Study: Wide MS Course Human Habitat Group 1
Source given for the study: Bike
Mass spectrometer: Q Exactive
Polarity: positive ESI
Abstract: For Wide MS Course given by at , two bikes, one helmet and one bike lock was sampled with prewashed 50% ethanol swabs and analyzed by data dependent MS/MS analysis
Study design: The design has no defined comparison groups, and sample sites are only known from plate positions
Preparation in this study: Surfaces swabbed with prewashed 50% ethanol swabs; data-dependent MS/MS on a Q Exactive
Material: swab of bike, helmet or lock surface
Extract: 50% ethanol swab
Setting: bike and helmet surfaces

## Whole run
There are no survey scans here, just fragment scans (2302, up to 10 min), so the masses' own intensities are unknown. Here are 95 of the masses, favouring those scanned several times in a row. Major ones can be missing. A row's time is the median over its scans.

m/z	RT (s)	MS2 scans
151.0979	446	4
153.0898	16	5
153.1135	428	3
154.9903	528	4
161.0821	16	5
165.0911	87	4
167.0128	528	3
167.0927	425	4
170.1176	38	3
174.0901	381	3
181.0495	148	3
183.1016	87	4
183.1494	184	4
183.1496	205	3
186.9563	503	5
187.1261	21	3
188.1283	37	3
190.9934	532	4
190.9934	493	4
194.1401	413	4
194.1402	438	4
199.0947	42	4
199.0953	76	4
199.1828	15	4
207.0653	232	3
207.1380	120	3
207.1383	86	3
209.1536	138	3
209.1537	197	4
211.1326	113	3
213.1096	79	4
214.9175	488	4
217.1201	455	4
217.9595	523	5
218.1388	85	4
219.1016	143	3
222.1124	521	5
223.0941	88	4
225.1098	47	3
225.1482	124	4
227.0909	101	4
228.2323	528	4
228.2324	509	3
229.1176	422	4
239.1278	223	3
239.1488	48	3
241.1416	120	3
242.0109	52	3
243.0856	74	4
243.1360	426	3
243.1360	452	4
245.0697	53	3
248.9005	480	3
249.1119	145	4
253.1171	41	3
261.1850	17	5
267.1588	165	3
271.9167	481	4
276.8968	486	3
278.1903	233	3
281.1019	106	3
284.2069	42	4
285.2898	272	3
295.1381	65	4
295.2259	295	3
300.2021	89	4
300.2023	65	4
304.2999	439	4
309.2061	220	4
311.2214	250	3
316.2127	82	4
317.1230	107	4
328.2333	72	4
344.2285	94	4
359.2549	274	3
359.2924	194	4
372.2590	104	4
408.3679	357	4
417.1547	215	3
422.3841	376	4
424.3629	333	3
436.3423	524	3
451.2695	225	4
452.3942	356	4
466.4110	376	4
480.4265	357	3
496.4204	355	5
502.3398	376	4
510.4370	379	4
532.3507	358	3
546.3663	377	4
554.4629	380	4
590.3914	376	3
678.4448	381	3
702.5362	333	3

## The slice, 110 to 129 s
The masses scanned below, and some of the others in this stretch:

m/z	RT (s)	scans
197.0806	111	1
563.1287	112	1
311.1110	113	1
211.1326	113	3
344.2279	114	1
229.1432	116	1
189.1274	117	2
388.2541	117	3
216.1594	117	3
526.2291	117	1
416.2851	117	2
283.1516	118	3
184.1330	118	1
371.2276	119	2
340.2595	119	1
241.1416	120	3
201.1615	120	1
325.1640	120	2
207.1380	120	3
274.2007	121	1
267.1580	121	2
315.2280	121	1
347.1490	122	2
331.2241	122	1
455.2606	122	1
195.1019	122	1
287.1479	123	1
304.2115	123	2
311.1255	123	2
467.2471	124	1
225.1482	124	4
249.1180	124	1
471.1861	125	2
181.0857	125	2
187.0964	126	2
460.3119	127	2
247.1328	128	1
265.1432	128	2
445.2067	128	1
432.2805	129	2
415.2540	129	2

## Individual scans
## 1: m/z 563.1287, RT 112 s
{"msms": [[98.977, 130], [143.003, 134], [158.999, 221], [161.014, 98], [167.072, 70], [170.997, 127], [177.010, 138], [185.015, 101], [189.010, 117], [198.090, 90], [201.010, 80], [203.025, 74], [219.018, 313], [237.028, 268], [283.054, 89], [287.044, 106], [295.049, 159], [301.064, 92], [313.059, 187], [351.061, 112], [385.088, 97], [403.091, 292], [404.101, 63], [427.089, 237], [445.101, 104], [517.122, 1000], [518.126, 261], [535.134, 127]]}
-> Mass differences fit CO to 535.134, CH2O2 to 517.122. Formula: undetermined. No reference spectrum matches.

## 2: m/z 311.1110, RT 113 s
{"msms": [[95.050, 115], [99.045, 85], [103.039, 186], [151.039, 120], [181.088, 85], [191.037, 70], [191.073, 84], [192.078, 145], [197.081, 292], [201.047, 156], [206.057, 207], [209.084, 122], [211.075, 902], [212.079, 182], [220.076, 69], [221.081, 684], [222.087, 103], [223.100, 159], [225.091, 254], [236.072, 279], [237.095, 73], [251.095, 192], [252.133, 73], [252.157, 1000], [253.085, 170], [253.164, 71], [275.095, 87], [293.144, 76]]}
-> Best ion formula, uncertain: C15H19O7+. This scan alone may not settle the call.
Fragment ions:
  221.081: C12H13O4+ (loss of C3H6O3)
  211.075: C14H11O2+
  206.057: C11H10O4+•
  197.081: C10H13O4+
  192.078: C11H12O3+•
  151.039: C8H7O3+
  103.039: C4H7O3+
  95.050: C6H7O+

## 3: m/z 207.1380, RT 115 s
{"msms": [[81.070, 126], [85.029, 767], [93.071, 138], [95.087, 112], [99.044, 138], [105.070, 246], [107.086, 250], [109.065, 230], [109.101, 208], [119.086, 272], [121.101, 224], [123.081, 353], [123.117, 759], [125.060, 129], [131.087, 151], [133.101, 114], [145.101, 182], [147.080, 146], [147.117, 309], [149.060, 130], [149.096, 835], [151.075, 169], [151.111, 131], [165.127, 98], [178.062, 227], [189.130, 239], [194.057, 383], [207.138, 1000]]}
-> The ion is C13H19O2+.
Fragment ions:
  207.138: precursor
  165.127: C11H17O+ (loss of C2H2O)
  151.111: C10H15O+ (loss of C3H4O)
  151.075: C9H11O2+ (loss of C4H8)
  149.096: C10H13O+ (loss of C3H6O)
  149.060: C9H9O2+ (loss of C4H10)
  147.117: C11H15+ (loss of C2H4O2)
  147.080: C10H11O+ (loss of C3H8O)
  145.101: C11H13+ (loss of C2H6O2)
  133.101: C10H13+ (loss of C3H6O2)
  125.060: C7H9O2+ (loss of C6H10)
  123.117: C9H15+ (loss of C4H4O2)
  123.081: C8H11O+ (loss of C5H8O)
  121.101: C9H13+ (loss of C4H6O2)
  119.086: C9H11+ (loss of C4H8O2)
  109.101: C8H13+ (loss of C5H6O2)
  109.065: C7H9O+ (loss of C6H10O)
  107.086: C8H11+
  105.070: C8H9+
  99.044: C5H7O2+
  85.029: C4H5O2+
  81.070: C6H9+

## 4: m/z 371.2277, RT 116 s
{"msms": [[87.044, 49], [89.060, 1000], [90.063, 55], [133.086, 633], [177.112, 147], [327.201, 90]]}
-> The ion is C16H35O9+. Likely class: Organooxygen compounds.
Fragment ions:
  327.201: C14H31O8+ (loss of C2H4O)
  177.112: C8H17O4+
  133.086: C6H13O3+
  89.060: C4H9O2+
  87.044: C4H7O2+

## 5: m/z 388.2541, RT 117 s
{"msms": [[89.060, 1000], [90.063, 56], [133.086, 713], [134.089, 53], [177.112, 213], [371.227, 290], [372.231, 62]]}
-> Best structure, with high confidence: Octaethylene glycol, OCCOCCOCCOCCOCCOCCOCCOCCO (C16H34O9, [M+NH4]+). Likely class: Organooxygen compounds.
Structure candidates for C16H34O9 [M+NH4]+, most likely first:
  Octaethylene glycol, OCCOCCOCCOCCOCCOCCOCCOCCO 90%
  none of these 10%
Fragment ions:
  371.227: C16H35O9+ (loss of NH3)
  177.112: C8H17O4+ (piece *CCOCCOCCOCCO)
  133.086: C6H13O3+ (piece *CCOCCOCCO)
  89.060: C4H9O2+ (piece *CCOCCO)

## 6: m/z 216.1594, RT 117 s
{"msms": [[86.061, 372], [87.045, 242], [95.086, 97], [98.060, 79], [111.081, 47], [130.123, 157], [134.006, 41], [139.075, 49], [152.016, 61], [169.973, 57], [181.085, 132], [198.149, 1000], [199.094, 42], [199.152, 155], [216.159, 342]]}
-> Likely formula C11H21NO3 ([M+H]+, ion C11H22NO3+).
Fragment ions:
  216.159: precursor
  198.149: C11H20NO2+ (loss of H2O)
  139.075: C8H11O2+
  130.123: C7H16NO+ (loss of C4H6O2)
  111.081: C7H11O+
  98.060: C5H8NO+
  95.086: C7H11+
  87.045: C4H7O2+
  86.061: C4H8NO+

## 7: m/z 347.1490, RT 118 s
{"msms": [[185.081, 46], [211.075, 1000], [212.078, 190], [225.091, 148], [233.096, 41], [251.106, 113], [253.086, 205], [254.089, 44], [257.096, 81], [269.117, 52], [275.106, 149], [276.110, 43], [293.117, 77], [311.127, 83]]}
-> [M+H]+ of C19H22O6; a weak lead is Oc1ccc2cc1-c1cc(ccc1O)CC(O)C(O)CC(O)C(O)C2 or something close to it.
Structure candidates for C19H22O6 [M+H]+, most likely first:
  Oc1ccc2cc1-c1cc(ccc1O)CC(O)C(O)CC(O)C(O)C2 35%
  Oc1ccc2cc1-c1cc(ccc1O)CC(O)C(O)C(O)CC(O)C2 11%
  none of these 54%
Fragment ions:
  311.127: C19H19O4+ (loss of 2 H2O)
  293.117: C19H17O3+ (loss of 3 H2O)
  275.106: C19H15O2+
  269.117: C17H17O3+ (loss of C2H6O3)
  257.096: C19H13O+
  253.086: C16H13O3+
  251.106: C17H15O2+
  233.096: C17H13O+
  225.091: C15H13O2+
  211.075: C14H11O2+
  185.081: C9H13O4+

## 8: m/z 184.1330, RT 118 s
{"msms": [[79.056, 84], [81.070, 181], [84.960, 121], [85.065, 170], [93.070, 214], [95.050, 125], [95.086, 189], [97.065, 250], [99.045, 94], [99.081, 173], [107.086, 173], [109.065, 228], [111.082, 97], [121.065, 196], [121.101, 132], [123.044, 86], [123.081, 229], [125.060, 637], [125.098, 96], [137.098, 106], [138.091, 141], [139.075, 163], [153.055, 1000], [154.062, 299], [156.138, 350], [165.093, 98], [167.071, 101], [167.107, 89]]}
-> The ion is C10H18NO2+.
Fragment ions:
  167.107: C10H15O2+ (loss of NH3)
  156.138: C9H18NO+ (loss of CO)
  139.075: C8H11O2+ (loss of C2H7N)
  125.060: C7H9O2+ (loss of C3H9N)
  123.081: C8H11O+ (loss of C2H7NO)
  121.101: C9H13+ (loss of CH5NO2)
  121.065: C8H9O+
  109.065: C7H9O+ (loss of C3H9NO)
  107.086: C8H11+ (loss of C2H7NO2)
  99.081: C6H11O+ (loss of C4H7NO)
  99.045: C5H7O2+ (loss of C5H11N)
  97.065: C6H9O+ (loss of C4H9NO)
  95.086: C7H11+ (loss of C3H7NO2)
  95.050: C6H7O+ (loss of C4H11NO)
  93.070: C7H9+ (loss of C3H9NO2)
  85.065: C5H9O+ (loss of C5H9NO)
  81.070: C6H9+

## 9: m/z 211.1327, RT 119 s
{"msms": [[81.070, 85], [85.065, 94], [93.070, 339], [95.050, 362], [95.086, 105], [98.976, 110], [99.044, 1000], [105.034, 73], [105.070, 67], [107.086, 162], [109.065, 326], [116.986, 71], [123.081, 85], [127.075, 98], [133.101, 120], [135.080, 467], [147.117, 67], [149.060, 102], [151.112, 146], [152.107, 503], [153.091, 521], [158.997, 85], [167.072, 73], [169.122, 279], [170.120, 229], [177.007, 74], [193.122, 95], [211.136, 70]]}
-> The ion is C12H19O3+.
Fragment ions:
  193.122: C12H17O2+ (loss of H2O)
  169.122: C10H17O2+ (loss of C2H2O)
  153.091: C9H13O2+ (loss of C3H6O)
  151.112: C10H15O+ (loss of C2H4O2)
  149.060: C9H9O2+
  147.117: C11H15+ (loss of CH2O2 + H2O)
  135.080: C9H11O+ (loss of C3H8O2)
  133.101: C10H13+ (loss of C2H6O3)
  127.075: C7H11O2+ (loss of C5H8O)
  123.081: C8H11O+ (loss of C4H8O2)
  109.065: C7H9O+
  107.086: C8H11+
  105.070: C8H9+
  105.034: C7H5O+
  99.044: C5H7O2+
  95.086: C7H11+
  95.050: C6H7O+
  93.070: C7H9+
  85.065: C5H9O+
  81.070: C6H9+

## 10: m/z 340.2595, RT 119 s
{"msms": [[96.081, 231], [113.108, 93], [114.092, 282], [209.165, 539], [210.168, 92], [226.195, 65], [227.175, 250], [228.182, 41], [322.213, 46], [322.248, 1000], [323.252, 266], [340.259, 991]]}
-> [M+H]+ of C18H33N3O3; best candidate, uncertain: O=C1CCCCCNC(=O)CCCCCNC(=O)CCCCCN1.
Structure candidates, most likely first:
  O=C1CCCCCNC(=O)CCCCCNC(=O)CCCCCN1 as [M+H]+ 52%
  6-[6-(6-aminohexanoylamino)hexanoylamino]hexanoic acid, NCCCCCC(=O)NCCCCCC(=O)NCCCCCC(=O)O as [M+H-H2O]+ 4%
  none of these 44%
Fragment ions:
  340.259: precursor
  322.248: C18H32N3O2+ (loss of H2O)
  227.175: C12H23N2O2+
  209.165: C12H21N2O+
  114.092: C6H12NO+
  113.108: C6H13N2+
  96.081: C6H10N+

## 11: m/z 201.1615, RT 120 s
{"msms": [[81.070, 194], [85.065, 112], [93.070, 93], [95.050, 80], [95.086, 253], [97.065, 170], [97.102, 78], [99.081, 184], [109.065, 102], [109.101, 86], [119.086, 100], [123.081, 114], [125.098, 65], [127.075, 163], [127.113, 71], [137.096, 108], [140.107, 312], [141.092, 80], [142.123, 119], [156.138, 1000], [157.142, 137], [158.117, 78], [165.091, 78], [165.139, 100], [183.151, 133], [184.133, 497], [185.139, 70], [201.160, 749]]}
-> Likely formula C10H20N2O2 ([M+H]+, ion C10H21N2O2+).
Fragment ions:
  201.160: precursor
  184.133: C10H18NO2+ (loss of NH3)
  165.139: C10H17N2+ (loss of 2 H2O)
  158.117: C8H16NO2+ (loss of C2H5N)
  156.138: C9H18NO+ (loss of CH3NO)
  142.123: C8H16NO+ (loss of C2H5NO)
  141.092: C8H13O2+ (loss of C2H8N2)
  140.107: C8H14NO+ (loss of C2H7NO)
  137.096: C9H13O+
  127.075: C7H11O2+ (loss of C3H10N2)
  123.081: C8H11O+
  119.086: C9H11+
  109.101: C8H13+ (loss of C2H8N2O2)
  109.065: C7H9O+
  99.081: C6H11O+
  97.102: C7H13+
  97.065: C6H9O+
  95.086: C7H11+
  95.050: C6H7O+
  93.070: C7H9+
  85.065: C5H9O+
  81.070: C6H9+

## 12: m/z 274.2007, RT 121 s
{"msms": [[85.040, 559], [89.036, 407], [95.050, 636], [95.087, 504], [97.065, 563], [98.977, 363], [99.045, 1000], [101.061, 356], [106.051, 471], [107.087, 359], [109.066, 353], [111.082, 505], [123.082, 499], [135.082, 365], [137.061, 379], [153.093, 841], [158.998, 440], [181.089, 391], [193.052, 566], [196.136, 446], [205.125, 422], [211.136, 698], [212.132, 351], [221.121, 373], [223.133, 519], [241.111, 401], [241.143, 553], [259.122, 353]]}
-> Best ion formula, uncertain: C14H28NO4+. Some main peaks are unassigned, so the spectrum may be mixed.

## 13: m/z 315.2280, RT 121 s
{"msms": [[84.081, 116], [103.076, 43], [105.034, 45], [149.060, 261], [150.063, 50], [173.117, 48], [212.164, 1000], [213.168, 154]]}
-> Best ion formula, uncertain: C16H31N2O4+. Another ion of the same compound would help confirm this.
Fragment ions:
  212.164: C12H22NO2+
  173.117: C9H17O3+
  149.060: C9H9O2+
  105.034: C7H5O+
  103.076: C5H11O2+
  84.081: C5H10N+

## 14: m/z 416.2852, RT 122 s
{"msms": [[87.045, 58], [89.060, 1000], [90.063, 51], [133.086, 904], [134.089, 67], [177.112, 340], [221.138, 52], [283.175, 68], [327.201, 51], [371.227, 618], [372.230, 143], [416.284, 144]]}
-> Likely formula C18H38O9 ([M+NH4]+, ion C18H42NO9+). Likely class: Organooxygen compounds.
Structure candidates for C18H38O9 [M+NH4]+, most likely first:
  3,6,9,12,15,18,21,24-octaoxahexacosan-1-ol, CCOCCOCCOCCOCCOCCOCCOCCOCCO 41%
  none of these 59%
Fragment ions:
  416.284: precursor
  371.227: C16H35O9+ (loss of C2H7N)
  327.201: C14H31O8+ (loss of C4H11NO)
  283.175: C12H27O7+
  221.138: C10H21O5+
  177.112: C8H17O4+
  133.086: C6H13O3+
  89.060: C4H9O2+
  87.045: C4H7O2+

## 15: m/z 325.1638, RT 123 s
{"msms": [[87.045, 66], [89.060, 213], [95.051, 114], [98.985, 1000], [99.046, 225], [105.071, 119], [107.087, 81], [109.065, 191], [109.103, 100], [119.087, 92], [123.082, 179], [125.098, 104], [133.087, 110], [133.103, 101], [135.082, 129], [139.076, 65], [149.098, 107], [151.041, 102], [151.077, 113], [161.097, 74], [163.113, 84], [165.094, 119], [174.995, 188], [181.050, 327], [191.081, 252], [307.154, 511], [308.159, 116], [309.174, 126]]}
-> Mass differences fit H2O to 307.154. By mass alone: 109.065 C7H9O+, 89.060 C4H9O2+, 87.045 C4H7O2+. Ranked ion formulas (unconfirmed): C11H26N4O5P+, score 0.09. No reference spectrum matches.

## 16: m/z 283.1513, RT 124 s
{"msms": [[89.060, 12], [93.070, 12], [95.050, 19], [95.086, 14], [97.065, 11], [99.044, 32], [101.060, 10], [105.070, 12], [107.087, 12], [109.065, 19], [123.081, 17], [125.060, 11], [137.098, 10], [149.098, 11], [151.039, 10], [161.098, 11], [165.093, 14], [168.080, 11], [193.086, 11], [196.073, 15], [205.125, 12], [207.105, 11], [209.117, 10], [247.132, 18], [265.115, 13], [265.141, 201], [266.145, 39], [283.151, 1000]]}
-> Likely formula C13H24O5 ([M+Na]+, ion C13H24NaO5+).
Fragment ions:
  283.151: precursor
  265.141: C13H22NaO4+ (loss of H2O)
  209.117: C12H17O3+
  125.060: C7H9O2+
  123.081: C8H11O+
  109.065: C7H9O+
  105.070: C8H9+
  101.060: C5H9O2+
  99.044: C5H7O2+
  97.065: C6H9O+
  95.086: C7H11+
  95.050: C6H7O+
  93.070: C7H9+
  89.060: C4H9O2+

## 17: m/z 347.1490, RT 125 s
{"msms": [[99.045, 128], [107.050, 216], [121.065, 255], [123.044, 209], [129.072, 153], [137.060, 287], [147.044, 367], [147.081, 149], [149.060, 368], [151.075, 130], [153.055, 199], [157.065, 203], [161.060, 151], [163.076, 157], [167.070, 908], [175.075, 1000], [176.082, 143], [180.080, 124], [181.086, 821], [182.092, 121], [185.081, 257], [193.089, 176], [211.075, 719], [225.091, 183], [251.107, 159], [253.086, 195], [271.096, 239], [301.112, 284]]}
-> Likely formula C19H22O6 ([M+H]+, ion C19H23O6+).
Fragment ions:
  271.096: C16H15O4+ (loss of C3H8O2)
  253.086: C16H13O3+
  251.107: C17H15O2+
  225.091: C15H13O2+
  211.075: C14H11O2+
  185.081: C9H13O4+
  181.086: C10H13O3+
  175.075: C11H11O2+
  167.070: C9H11O3+
  163.076: C10H11O2+
  161.060: C10H9O2+
  157.065: C11H9O+
  153.055: C8H9O3+
  151.075: C9H11O2+
  149.060: C9H9O2+
  147.081: C10H11O+
  147.044: C9H7O2+
  137.060: C8H9O2+
  123.044: C7H7O2+
  121.065: C8H9O+
  107.050: C7H7O+

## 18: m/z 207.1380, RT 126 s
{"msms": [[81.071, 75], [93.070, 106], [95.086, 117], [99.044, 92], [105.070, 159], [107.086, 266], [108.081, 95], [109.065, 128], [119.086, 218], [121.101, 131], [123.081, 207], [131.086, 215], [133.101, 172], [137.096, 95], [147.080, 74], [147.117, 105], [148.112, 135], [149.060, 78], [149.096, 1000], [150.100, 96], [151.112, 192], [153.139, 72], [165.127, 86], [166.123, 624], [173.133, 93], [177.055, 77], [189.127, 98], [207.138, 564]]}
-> The ion is C13H19O2+.
Fragment ions:
  207.138: precursor
  189.127: C13H17O+ (loss of H2O)
  165.127: C11H17O+ (loss of C2H2O)
  151.112: C10H15O+ (loss of C3H4O)
  149.096: C10H13O+ (loss of C3H6O)
  149.060: C9H9O2+ (loss of C4H10)
  147.117: C11H15+ (loss of C2H4O2)
  147.080: C10H11O+ (loss of C3H8O)
  137.096: C9H13O+ (loss of C4H6O)
  133.101: C10H13+ (loss of C3H6O2)
  131.086: C10H11+ (loss of C3H8O2)
  123.081: C8H11O+ (loss of C5H8O)
  121.101: C9H13+ (loss of C4H6O2)
  119.086: C9H11+ (loss of C4H8O2)
  109.065: C7H9O+ (loss of C6H10O)
  107.086: C8H11+
  105.070: C8H9+
  99.044: C5H7O2+
  95.086: C7H11+
  93.070: C7H9+
  81.071: C6H9+

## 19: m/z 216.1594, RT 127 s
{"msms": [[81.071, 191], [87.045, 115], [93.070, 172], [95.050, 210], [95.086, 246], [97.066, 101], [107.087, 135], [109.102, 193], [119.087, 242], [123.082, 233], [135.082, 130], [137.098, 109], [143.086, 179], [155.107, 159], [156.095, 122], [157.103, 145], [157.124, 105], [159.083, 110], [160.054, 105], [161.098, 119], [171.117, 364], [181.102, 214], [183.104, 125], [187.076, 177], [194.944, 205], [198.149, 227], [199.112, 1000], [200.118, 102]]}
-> The ion is C11H22NO3+. Some main peaks are unassigned, so the spectrum may be mixed.

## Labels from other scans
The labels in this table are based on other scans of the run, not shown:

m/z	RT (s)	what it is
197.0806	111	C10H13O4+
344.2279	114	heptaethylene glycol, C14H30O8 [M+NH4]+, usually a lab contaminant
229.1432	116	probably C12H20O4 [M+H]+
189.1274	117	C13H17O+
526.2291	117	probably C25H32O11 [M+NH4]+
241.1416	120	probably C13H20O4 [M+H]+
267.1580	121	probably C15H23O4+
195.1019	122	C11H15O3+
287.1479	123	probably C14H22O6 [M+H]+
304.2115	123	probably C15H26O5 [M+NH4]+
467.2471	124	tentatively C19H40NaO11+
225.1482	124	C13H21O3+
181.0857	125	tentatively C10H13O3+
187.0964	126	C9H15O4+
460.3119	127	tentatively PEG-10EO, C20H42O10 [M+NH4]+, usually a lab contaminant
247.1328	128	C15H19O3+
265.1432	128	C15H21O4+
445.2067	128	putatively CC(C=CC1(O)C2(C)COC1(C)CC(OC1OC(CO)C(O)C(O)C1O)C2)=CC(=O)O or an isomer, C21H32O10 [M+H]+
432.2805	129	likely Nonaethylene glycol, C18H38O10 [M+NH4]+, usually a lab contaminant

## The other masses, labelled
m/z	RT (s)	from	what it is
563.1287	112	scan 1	unknown
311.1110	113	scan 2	tentatively C15H19O7+
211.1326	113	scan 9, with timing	probably [M+H-H2O]+ of the molecule that gives 229.1432 (C12H20O4)
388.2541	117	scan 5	Octaethylene glycol, C16H34O9 [M+NH4]+, usually a lab contaminant
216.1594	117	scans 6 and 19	probably C11H21NO3 [M+H]+
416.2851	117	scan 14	probably C18H38O9 [M+NH4]+, in a PEG-type series, so probably a contaminant
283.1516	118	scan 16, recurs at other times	probably C13H24O5 [M+Na]+ (perhaps background, or a peak's tail)
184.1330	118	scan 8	C10H18NO2+
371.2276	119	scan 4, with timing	probably [M+H]+ of the molecule that gives 388.2541 (Octaethylene glycol), usually a lab contaminant
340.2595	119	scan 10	tentatively O=C1CCCCCNC(=O)CCCCCNC(=O)CCCCCN1, C18H33N3O3 [M+H]+, usually a lab contaminant
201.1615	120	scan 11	probably C10H20N2O2 [M+H]+
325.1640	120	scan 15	unknown
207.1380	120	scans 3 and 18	C13H19O2+
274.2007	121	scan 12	tentatively C14H28NO4+ (the spectrum may be mixed)
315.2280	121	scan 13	tentatively C16H31N2O4+
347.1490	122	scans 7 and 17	tentatively Oc1ccc2cc1-c1cc(ccc1O)CC(O)C(O)CC(O)C(O)C2 or an isomer, C19H22O6 [M+H]+
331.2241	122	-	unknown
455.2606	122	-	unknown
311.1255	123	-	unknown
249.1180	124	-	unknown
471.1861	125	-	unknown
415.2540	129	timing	probably [M+H]+ of the molecule that gives 432.2805 (likely Nonaethylene glycol), usually a lab contaminant

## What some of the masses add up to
- At 116 s, 2 masses probably come from one molecule, C12H20O4: 229.1432 [M+H]+ and 211.1326 [M+H-H2O]+.
- At 117 s, 2 masses probably come from one molecule, Octaethylene glycol (C16H34O9), usually a lab contaminant: 388.2541 [M+NH4]+ and 371.2276 [M+H]+.
- At 129 s, 2 masses probably come from one molecule, likely Nonaethylene glycol (C18H38O10), usually a lab contaminant: 432.2805 [M+NH4]+ and 415.2540 [M+H]+.